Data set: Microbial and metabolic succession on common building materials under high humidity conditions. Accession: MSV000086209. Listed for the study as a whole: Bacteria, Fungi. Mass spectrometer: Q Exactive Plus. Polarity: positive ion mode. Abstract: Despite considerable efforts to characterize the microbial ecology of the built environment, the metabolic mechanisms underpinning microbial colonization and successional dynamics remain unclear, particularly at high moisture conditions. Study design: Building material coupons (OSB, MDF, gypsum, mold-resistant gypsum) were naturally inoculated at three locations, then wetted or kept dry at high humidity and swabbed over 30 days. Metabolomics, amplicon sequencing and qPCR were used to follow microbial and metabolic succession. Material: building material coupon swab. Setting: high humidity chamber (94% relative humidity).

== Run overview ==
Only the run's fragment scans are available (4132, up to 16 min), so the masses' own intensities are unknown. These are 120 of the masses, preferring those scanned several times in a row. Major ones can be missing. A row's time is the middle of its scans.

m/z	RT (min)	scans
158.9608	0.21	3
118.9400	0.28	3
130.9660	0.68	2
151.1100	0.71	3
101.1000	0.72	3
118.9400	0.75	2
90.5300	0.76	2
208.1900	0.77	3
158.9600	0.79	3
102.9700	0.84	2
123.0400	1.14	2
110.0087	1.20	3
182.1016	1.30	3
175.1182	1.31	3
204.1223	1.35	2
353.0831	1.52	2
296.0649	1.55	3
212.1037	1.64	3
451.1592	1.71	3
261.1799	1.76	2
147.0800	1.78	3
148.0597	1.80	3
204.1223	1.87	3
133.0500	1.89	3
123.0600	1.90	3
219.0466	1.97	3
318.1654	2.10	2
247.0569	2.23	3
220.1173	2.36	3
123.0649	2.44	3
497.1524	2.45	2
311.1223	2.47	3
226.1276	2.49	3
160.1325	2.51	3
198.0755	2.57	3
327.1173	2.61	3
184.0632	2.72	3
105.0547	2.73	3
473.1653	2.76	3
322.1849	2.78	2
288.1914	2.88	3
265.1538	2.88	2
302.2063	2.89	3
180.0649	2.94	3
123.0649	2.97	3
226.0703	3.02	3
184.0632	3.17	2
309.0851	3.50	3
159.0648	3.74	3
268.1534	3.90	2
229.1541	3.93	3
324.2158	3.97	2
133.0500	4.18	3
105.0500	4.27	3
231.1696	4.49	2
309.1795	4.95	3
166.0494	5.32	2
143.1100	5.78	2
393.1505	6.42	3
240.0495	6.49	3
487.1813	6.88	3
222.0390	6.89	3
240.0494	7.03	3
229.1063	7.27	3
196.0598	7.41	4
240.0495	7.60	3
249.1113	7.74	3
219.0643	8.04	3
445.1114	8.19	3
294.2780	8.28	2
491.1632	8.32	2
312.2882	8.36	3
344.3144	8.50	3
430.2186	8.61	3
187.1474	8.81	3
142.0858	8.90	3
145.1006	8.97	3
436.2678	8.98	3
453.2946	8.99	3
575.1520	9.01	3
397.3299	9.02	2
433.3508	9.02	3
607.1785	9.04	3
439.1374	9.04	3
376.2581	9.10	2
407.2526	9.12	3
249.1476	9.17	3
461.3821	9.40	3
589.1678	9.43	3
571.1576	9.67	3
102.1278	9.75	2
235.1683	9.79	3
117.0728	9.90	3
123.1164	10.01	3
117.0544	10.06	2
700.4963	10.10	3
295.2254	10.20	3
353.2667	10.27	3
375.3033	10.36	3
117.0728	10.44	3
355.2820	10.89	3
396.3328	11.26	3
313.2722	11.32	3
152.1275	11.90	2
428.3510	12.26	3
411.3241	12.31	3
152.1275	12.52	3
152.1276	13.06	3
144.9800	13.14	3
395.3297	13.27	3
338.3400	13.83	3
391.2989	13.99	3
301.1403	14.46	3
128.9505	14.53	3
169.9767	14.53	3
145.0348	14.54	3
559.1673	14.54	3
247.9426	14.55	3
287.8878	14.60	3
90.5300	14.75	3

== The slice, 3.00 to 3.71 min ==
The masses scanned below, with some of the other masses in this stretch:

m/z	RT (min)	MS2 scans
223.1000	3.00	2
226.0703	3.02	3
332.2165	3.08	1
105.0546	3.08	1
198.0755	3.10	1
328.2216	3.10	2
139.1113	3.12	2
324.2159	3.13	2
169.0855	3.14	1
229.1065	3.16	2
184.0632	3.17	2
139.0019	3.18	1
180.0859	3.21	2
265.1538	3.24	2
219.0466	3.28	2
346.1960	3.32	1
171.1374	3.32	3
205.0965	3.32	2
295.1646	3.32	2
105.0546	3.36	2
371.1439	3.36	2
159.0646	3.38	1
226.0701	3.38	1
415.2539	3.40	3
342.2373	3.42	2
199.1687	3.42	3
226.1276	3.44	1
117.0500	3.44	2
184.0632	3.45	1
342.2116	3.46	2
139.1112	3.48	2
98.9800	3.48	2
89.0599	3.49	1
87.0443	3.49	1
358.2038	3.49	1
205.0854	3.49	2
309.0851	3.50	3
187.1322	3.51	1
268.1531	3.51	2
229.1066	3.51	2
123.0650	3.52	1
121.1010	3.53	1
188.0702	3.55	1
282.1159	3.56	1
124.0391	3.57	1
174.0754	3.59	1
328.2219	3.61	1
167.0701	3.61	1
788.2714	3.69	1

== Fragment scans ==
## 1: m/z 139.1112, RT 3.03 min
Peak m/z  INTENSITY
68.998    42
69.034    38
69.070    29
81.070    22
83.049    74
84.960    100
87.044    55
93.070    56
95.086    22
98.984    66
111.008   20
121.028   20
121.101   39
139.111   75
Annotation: Ion C9H15O+, likely [M+H]+ of C9H14O; structure open.

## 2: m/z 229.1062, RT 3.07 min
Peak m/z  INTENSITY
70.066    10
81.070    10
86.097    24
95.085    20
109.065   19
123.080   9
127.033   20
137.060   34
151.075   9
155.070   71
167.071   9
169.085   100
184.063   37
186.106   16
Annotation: Precursor loses C2H4O2 to 169.085. By mass alone: 167.071 C9H11O3+, 123.080 C8H11O+, 109.065 C7H9O+, 95.085 C7H11+, 86.097 C5H12N+, 81.070 C6H9+, 70.066 C4H8N+. Often a marker: 86.097 (leucine or isoleucine immonium); isomers are possible.

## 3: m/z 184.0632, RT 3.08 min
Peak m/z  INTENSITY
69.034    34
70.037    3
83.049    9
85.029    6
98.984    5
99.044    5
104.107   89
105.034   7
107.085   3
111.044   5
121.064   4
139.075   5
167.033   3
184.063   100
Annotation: Tentatively choline sulfate, C[N+](C)(C)CCOS(=O)(=O)[O-] (C5H13NO4S, [M+H]+). Class: Organic sulfuric acids and derivatives. This scan alone may not settle the call.
Structure candidates for C5H13NO4S [M+H]+, most likely first:
- choline sulfate, C[N+](C)(C)CCOS(=O)(=O)[O-] (66%)
- other (34%)
Annotated peaks:
- m/z 184.063 precursor
- m/z 104.107 C5H14NO+
- m/z 99.044 C5H7O2+
- m/z 85.029 C4H5O2+
- m/z 83.049 C5H7O+
- m/z 69.034 C4H5O+

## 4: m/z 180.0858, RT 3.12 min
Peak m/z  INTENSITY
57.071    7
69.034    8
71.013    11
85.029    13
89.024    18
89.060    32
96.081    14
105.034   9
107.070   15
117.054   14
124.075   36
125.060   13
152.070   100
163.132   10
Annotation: Ion C6H14NO5+, likely [M+NH4]+ of C6H10O5; structure open.

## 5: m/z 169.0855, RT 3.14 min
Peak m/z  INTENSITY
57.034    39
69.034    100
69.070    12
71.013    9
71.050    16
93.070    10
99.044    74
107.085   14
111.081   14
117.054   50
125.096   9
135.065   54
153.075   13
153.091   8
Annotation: Ion formula C9H13O3+; adduct and structure open.
Annotated peaks:
- m/z 125.096 C8H13O+
- m/z 117.054 C5H9O3+
- m/z 111.081 C7H11O+
- m/z 107.085 C8H11+
- m/z 99.044 C5H7O2+
- m/z 93.070 C7H9+
- m/z 71.050 C4H7O+
- m/z 71.013 C3H3O2+
- m/z 69.070 C5H9+
- m/z 69.034 C4H5O+
- m/z 57.034 C3H5O+

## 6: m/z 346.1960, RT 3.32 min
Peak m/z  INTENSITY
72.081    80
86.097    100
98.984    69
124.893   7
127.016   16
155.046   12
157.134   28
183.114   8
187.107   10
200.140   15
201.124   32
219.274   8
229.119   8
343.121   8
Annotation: Tentative composition C15H28N3O6+.
Structure candidates for C15H27N3O6 [M+H]+, most likely first:
- Leu-Asp-Val, CC(C)CC(N)C(=O)NC(CC(=O)O)C(=O)NC(C(=O)O)C(C)C (16%)
- Ile-Asp-Val, CCC(C)C(N)C(=O)NC(CC(=O)O)C(=O)NC(C(=O)O)C(C)C (9%)
- Leu-Val-Asp, CC(C)CC(N)C(=O)NC(C(=O)NC(CC(=O)O)C(=O)O)C(C)C (9%)
- Val-Asp-Ile, CCC(C)C(NC(=O)C(CC(=O)O)NC(=O)C(N)C(C)C)C(=O)O (7%)
- Asp-Ile-Val, CCC(C)C(NC(=O)C(N)CC(=O)O)C(=O)NC(C(=O)O)C(C)C (6%)
- other (53%)
Annotated peaks:
- m/z 229.119 C10H17N2O4+
- m/z 201.124 C9H17N2O3+
- m/z 187.107 C8H15N2O3+
- m/z 157.134 C8H17N2O+
- m/z 86.097 C5H12N+
- m/z 72.081 C4H10N+

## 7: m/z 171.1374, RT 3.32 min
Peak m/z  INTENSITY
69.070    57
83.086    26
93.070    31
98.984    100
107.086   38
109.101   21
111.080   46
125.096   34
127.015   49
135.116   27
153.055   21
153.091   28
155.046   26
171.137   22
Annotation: Ion C10H19O2+, likely [M+H]+ of C10H18O2; structure open.
Annotated peaks:
- m/z 171.137 precursor
- m/z 135.116 C10H15+
- m/z 125.096 C8H13O+
- m/z 111.080 C7H11O+
- m/z 109.101 C8H13+
- m/z 107.086 C8H11+
- m/z 93.070 C7H9+
- m/z 83.086 C6H11+
- m/z 69.070 C5H9+

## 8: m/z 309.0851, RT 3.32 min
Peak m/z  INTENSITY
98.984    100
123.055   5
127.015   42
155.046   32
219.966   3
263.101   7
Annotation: Ion formula C8H23O8P2+; adduct and structure open. Class: Organic phosphoric acids and derivatives.
Annotated peaks:
- m/z 155.046 C4H12O4P+
- m/z 127.015 C2H8O4P+
- m/z 98.984 H4O4P+

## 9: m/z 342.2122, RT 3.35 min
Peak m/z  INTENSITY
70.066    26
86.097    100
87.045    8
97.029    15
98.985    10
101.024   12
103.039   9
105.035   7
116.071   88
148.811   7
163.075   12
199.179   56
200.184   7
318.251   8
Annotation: By mass alone: 116.071 C5H10NO2+, 103.039 C4H7O3+, 101.024 C4H5O3+, 97.029 C5H5O2+, 87.045 C4H7O2+, 86.097 C5H12N+, 70.066 C4H8N+. Often a marker: 86.097 (leucine or isoleucine immonium), 70.066 (proline immonium); isomers are possible.

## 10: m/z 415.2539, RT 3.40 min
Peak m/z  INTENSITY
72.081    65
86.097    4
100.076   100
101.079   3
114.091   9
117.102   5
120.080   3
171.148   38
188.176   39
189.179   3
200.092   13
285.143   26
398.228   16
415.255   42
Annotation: Ion C19H35N4O6+, likely [M+H]+ of C19H34N4O6; structure open. Class: Carboxylic acids and derivatives.
Annotated peaks:
- m/z 415.255 precursor
- m/z 398.228 C19H32N3O6+
- m/z 285.143 C13H21N2O5+
- m/z 200.092 C9H14NO4+
- m/z 188.176 C9H22N3O+
- m/z 171.148 C9H19N2O+
- m/z 117.102 C5H13N2O+
- m/z 114.091 C6H12NO+
- m/z 100.076 C5H10NO+
- m/z 72.081 C4H10N+

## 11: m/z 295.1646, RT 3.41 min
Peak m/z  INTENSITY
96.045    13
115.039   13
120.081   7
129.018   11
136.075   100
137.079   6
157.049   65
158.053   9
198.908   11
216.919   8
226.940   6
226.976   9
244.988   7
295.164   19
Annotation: Tentative composition C15H23N2O4+.
Structure candidates for C15H22N2O4 [M+H]+, most likely first:
- H-Tyr-Ile-OH, CCC(C)C(NC(=O)C(N)Cc1ccc(O)cc1)C(=O)O (10%)
- H-Tyr-Leu-OH, CC(C)CC(NC(=O)C(N)Cc1ccc(O)cc1)C(=O)O (9%)
- other (81%)
Annotated peaks:
- m/z 295.164 precursor
- m/z 157.049 C7H9O4+
- m/z 136.075 C8H10NO+
- m/z 129.018 C5H5O4+
- m/z 120.081 C8H10N+
- m/z 115.039 C5H7O3+
- m/z 96.045 C5H6NO+

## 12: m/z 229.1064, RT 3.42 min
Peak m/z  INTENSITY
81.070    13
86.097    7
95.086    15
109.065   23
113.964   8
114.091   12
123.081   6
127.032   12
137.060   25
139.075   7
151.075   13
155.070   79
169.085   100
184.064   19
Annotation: Ion C11H17O5+, likely [M+H]+ of C11H16O5; structure open.
Annotated peaks:
- m/z 169.085 C9H13O3+
- m/z 155.070 C8H11O3+
- m/z 151.075 C9H11O2+
- m/z 139.075 C8H11O2+
- m/z 137.060 C8H9O2+
- m/z 123.081 C8H11O+
- m/z 109.065 C7H9O+
- m/z 95.086 C7H11+
- m/z 81.070 C6H9+

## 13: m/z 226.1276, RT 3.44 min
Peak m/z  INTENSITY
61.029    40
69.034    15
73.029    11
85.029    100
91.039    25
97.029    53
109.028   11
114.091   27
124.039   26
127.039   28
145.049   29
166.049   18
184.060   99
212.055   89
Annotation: Ion formula C8H20NO6+; adduct and structure open. Class: Organooxygen compounds. This scan alone may not settle the call.
Annotated peaks:
- m/z 145.049 C6H9O4+
- m/z 127.039 C6H7O3+
- m/z 109.028 C6H5O2+
- m/z 97.029 C5H5O2+
- m/z 91.039 C3H7O3+
- m/z 85.029 C4H5O2+
- m/z 73.029 C3H5O2+
- m/z 69.034 C4H5O+
- m/z 61.029 C2H5O2+

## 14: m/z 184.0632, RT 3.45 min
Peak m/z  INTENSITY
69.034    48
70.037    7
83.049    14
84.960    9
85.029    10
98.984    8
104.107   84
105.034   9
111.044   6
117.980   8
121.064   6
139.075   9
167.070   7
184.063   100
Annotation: Tentative composition C5H14NO4S+. This spectrum alone may not be enough to confirm it.
Structure candidates for C5H13NO4S [M+H]+, most likely first:
- choline sulfate, C[N+](C)(C)CCOS(=O)(=O)[O-] (43%)
- other (57%)
Annotated peaks:
- m/z 184.063 precursor
- m/z 104.107 C5H14NO+
- m/z 85.029 C4H5O2+
- m/z 83.049 C5H7O+
- m/z 69.034 C4H5O+

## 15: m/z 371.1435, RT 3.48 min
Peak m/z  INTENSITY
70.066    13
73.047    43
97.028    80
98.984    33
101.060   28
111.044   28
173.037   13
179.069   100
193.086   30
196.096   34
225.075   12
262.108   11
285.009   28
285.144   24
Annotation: Precursor loses C3H2O3 to 285.144. By mass alone: 111.044 C6H7O2+, 101.060 C5H9O2+, 97.028 C5H5O2+, 70.066 C4H8N+.

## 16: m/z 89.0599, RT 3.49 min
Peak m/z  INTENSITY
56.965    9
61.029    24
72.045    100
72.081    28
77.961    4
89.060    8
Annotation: Precursor loses C2H4 to 61.029. By mass alone: 61.029 C2H5O2+.

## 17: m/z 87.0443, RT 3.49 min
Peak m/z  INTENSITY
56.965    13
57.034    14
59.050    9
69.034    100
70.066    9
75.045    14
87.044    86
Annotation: Tentatively gamma-Butyrolactone, O=C1CCCO1 (C4H6O2, [M+H]+).
Structure candidates for C4H6O2 [M+H]+, most likely first:
- gamma-Butyrolactone, O=C1CCCO1 (54%)
- Crotonic acid, CC=CC(=O)O (4%)
- other (42%)
Annotated peaks:
- m/z 87.044 precursor
- m/z 69.034 C4H5O+
- m/z 59.050 C3H7O+
- m/z 57.034 C3H5O+

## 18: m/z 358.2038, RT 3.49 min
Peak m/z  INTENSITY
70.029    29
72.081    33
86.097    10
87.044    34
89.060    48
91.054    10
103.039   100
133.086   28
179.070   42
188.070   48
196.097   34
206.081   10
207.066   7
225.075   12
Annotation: Ranked ion formulas (unconfirmed): C18H32NO4S+, score 0.56. Top candidate: [M+H]+ of C18H31NO4S. Under C18H32NO4S+: fragments: 196.097 C10H14NO3+, 188.070 C11H10NO2+, 179.070 C10H11O3+, 103.039 C4H7O3+, 91.054 C7H7+, 87.044 C4H7O2+, 86.097 C5H12N+, 72.081 C4H10N+, 70.029 C3H4NO+.

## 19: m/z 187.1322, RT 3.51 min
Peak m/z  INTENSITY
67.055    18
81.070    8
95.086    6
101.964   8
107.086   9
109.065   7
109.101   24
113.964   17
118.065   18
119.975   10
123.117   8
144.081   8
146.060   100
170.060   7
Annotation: Ion formula C10H19O3+; adduct and structure open. This scan alone may not settle the call. Some main peaks are unassigned, so the spectrum may be mixed.

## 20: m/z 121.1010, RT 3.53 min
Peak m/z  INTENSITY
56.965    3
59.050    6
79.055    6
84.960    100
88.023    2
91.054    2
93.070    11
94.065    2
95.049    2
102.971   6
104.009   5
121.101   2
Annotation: Ion formula C9H13+; adduct and structure open. Possibly formed in the source. Some main peaks are unassigned, so the spectrum may be mixed.

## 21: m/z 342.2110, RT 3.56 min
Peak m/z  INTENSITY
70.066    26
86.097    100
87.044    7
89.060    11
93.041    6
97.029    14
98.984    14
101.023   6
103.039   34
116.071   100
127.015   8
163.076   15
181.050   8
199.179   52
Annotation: Tentative composition C14H32NO8+. This spectrum alone may not be enough to confirm it.
Annotated peaks:
- m/z 181.050 C9H9O4+
- m/z 163.076 C10H11O2+
- m/z 103.039 C4H7O3+
- m/z 101.023 C4H5O3+
- m/z 97.029 C5H5O2+
- m/z 89.060 C4H9O2+
- m/z 87.044 C4H7O2+

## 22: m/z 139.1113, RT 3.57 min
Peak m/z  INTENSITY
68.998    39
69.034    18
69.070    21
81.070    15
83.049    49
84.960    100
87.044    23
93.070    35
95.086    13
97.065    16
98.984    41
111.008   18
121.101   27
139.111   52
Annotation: Ion C9H15O+, likely [M+H]+ of C9H14O; structure open.

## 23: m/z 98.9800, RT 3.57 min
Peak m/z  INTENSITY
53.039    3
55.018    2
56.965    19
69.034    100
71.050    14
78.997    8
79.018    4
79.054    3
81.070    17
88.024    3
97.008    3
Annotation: Not annotated.

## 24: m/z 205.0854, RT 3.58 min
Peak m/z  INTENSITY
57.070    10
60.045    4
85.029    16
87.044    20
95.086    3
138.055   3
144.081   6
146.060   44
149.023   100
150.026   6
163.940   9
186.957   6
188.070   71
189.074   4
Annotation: Ion formula C12H13O3+; adduct and structure open. This scan alone may not settle the call.
Annotated peaks:
- m/z 149.023 C8H5O3+
- m/z 87.044 C4H7O2+
- m/z 85.029 C4H5O2+
- m/z 57.070 C4H9+

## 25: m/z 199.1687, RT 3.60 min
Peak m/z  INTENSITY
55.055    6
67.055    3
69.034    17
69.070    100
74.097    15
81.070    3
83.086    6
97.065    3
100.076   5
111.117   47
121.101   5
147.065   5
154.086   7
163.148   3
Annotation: Ion C12H23O2+, likely [M+H]+ of C12H22O2; structure open.
Annotated peaks:
- m/z 121.101 C9H13+
- m/z 111.117 C8H15+
- m/z 83.086 C6H11+
- m/z 69.070 C5H9+
- m/z 69.034 C4H5O+
- m/z 55.055 C4H7+

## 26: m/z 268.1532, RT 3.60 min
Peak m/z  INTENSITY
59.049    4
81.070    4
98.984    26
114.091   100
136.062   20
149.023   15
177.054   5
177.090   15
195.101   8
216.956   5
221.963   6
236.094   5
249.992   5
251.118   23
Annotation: Tentative composition C14H22NO4+. Class: Benzene and substituted derivatives. This scan alone may not settle the call.
Annotated peaks:
- m/z 195.101 C11H15O3+
- m/z 177.090 C11H13O2+
- m/z 81.070 C6H9+

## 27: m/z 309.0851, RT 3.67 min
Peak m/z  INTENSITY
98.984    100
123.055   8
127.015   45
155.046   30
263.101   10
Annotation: Ion formula C8H23O8P2+; adduct and structure open.
Annotated peaks:
- m/z 155.046 C4H12O4P+
- m/z 127.015 C2H8O4P+
- m/z 98.984 H4O4P+

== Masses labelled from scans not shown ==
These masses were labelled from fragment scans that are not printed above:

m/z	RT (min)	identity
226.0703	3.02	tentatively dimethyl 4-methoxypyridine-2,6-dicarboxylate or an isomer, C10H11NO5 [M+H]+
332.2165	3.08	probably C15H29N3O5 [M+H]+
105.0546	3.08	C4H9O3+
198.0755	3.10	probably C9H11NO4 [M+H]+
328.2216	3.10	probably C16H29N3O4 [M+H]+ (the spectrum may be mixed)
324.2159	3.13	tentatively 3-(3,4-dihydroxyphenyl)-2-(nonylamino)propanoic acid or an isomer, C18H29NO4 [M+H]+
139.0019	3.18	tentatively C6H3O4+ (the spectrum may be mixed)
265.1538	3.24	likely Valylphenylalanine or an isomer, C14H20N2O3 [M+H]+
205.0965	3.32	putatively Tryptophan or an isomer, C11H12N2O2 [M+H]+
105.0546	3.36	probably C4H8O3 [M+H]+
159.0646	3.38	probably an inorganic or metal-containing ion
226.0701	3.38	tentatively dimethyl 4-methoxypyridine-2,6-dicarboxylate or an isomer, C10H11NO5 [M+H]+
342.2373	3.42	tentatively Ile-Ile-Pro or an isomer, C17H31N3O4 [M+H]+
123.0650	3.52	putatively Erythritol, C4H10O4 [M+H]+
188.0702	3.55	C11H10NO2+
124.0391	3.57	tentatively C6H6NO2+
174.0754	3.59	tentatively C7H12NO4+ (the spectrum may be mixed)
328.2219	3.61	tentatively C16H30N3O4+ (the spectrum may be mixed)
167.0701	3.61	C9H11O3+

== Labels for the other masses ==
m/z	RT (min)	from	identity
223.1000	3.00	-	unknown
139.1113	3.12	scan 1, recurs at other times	probably C9H14O [M+H]+ (perhaps background, or a peak's tail)
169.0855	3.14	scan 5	C9H13O3+
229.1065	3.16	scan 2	unknown
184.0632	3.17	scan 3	tentatively choline sulfate, C5H13NO4S [M+H]+
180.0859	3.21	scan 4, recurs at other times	probably C6H10O5 [M+NH4]+ (perhaps background, or a peak's tail)
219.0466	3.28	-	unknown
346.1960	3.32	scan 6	tentatively C15H28N3O6+
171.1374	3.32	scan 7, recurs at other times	probably C10H18O2 [M+H]+ (perhaps background, or a peak's tail)
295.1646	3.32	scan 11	tentatively C15H23N2O4+
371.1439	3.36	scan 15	unknown
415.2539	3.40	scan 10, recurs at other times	probably C19H34N4O6 [M+H]+ (perhaps background, or a peak's tail)
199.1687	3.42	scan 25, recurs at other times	probably C12H22O2 [M+H]+ (perhaps background, or a peak's tail)
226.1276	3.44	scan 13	probably C8H20NO6+
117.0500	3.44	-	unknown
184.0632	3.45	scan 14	tentatively C5H14NO4S+
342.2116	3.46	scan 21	tentatively C14H32NO8+
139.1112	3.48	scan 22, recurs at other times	probably C9H14O [M+H]+ (perhaps background, or a peak's tail)
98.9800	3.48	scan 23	unknown
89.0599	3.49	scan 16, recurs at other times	unknown (perhaps background, or a peak's tail)
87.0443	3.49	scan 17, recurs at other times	tentatively gamma-Butyrolactone, C4H6O2 [M+H]+ (perhaps background, or a peak's tail)
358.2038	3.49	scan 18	unknown
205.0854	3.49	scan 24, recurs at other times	probably C12H13O3+ (perhaps background, or a peak's tail)
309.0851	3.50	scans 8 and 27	C8H23O8P2+
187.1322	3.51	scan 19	probably C10H19O3+ (the spectrum may be mixed)
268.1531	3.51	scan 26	tentatively C14H22NO4+
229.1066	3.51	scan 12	probably C11H16O5 [M+H]+
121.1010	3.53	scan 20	probably C9H13+ (the spectrum may be mixed)
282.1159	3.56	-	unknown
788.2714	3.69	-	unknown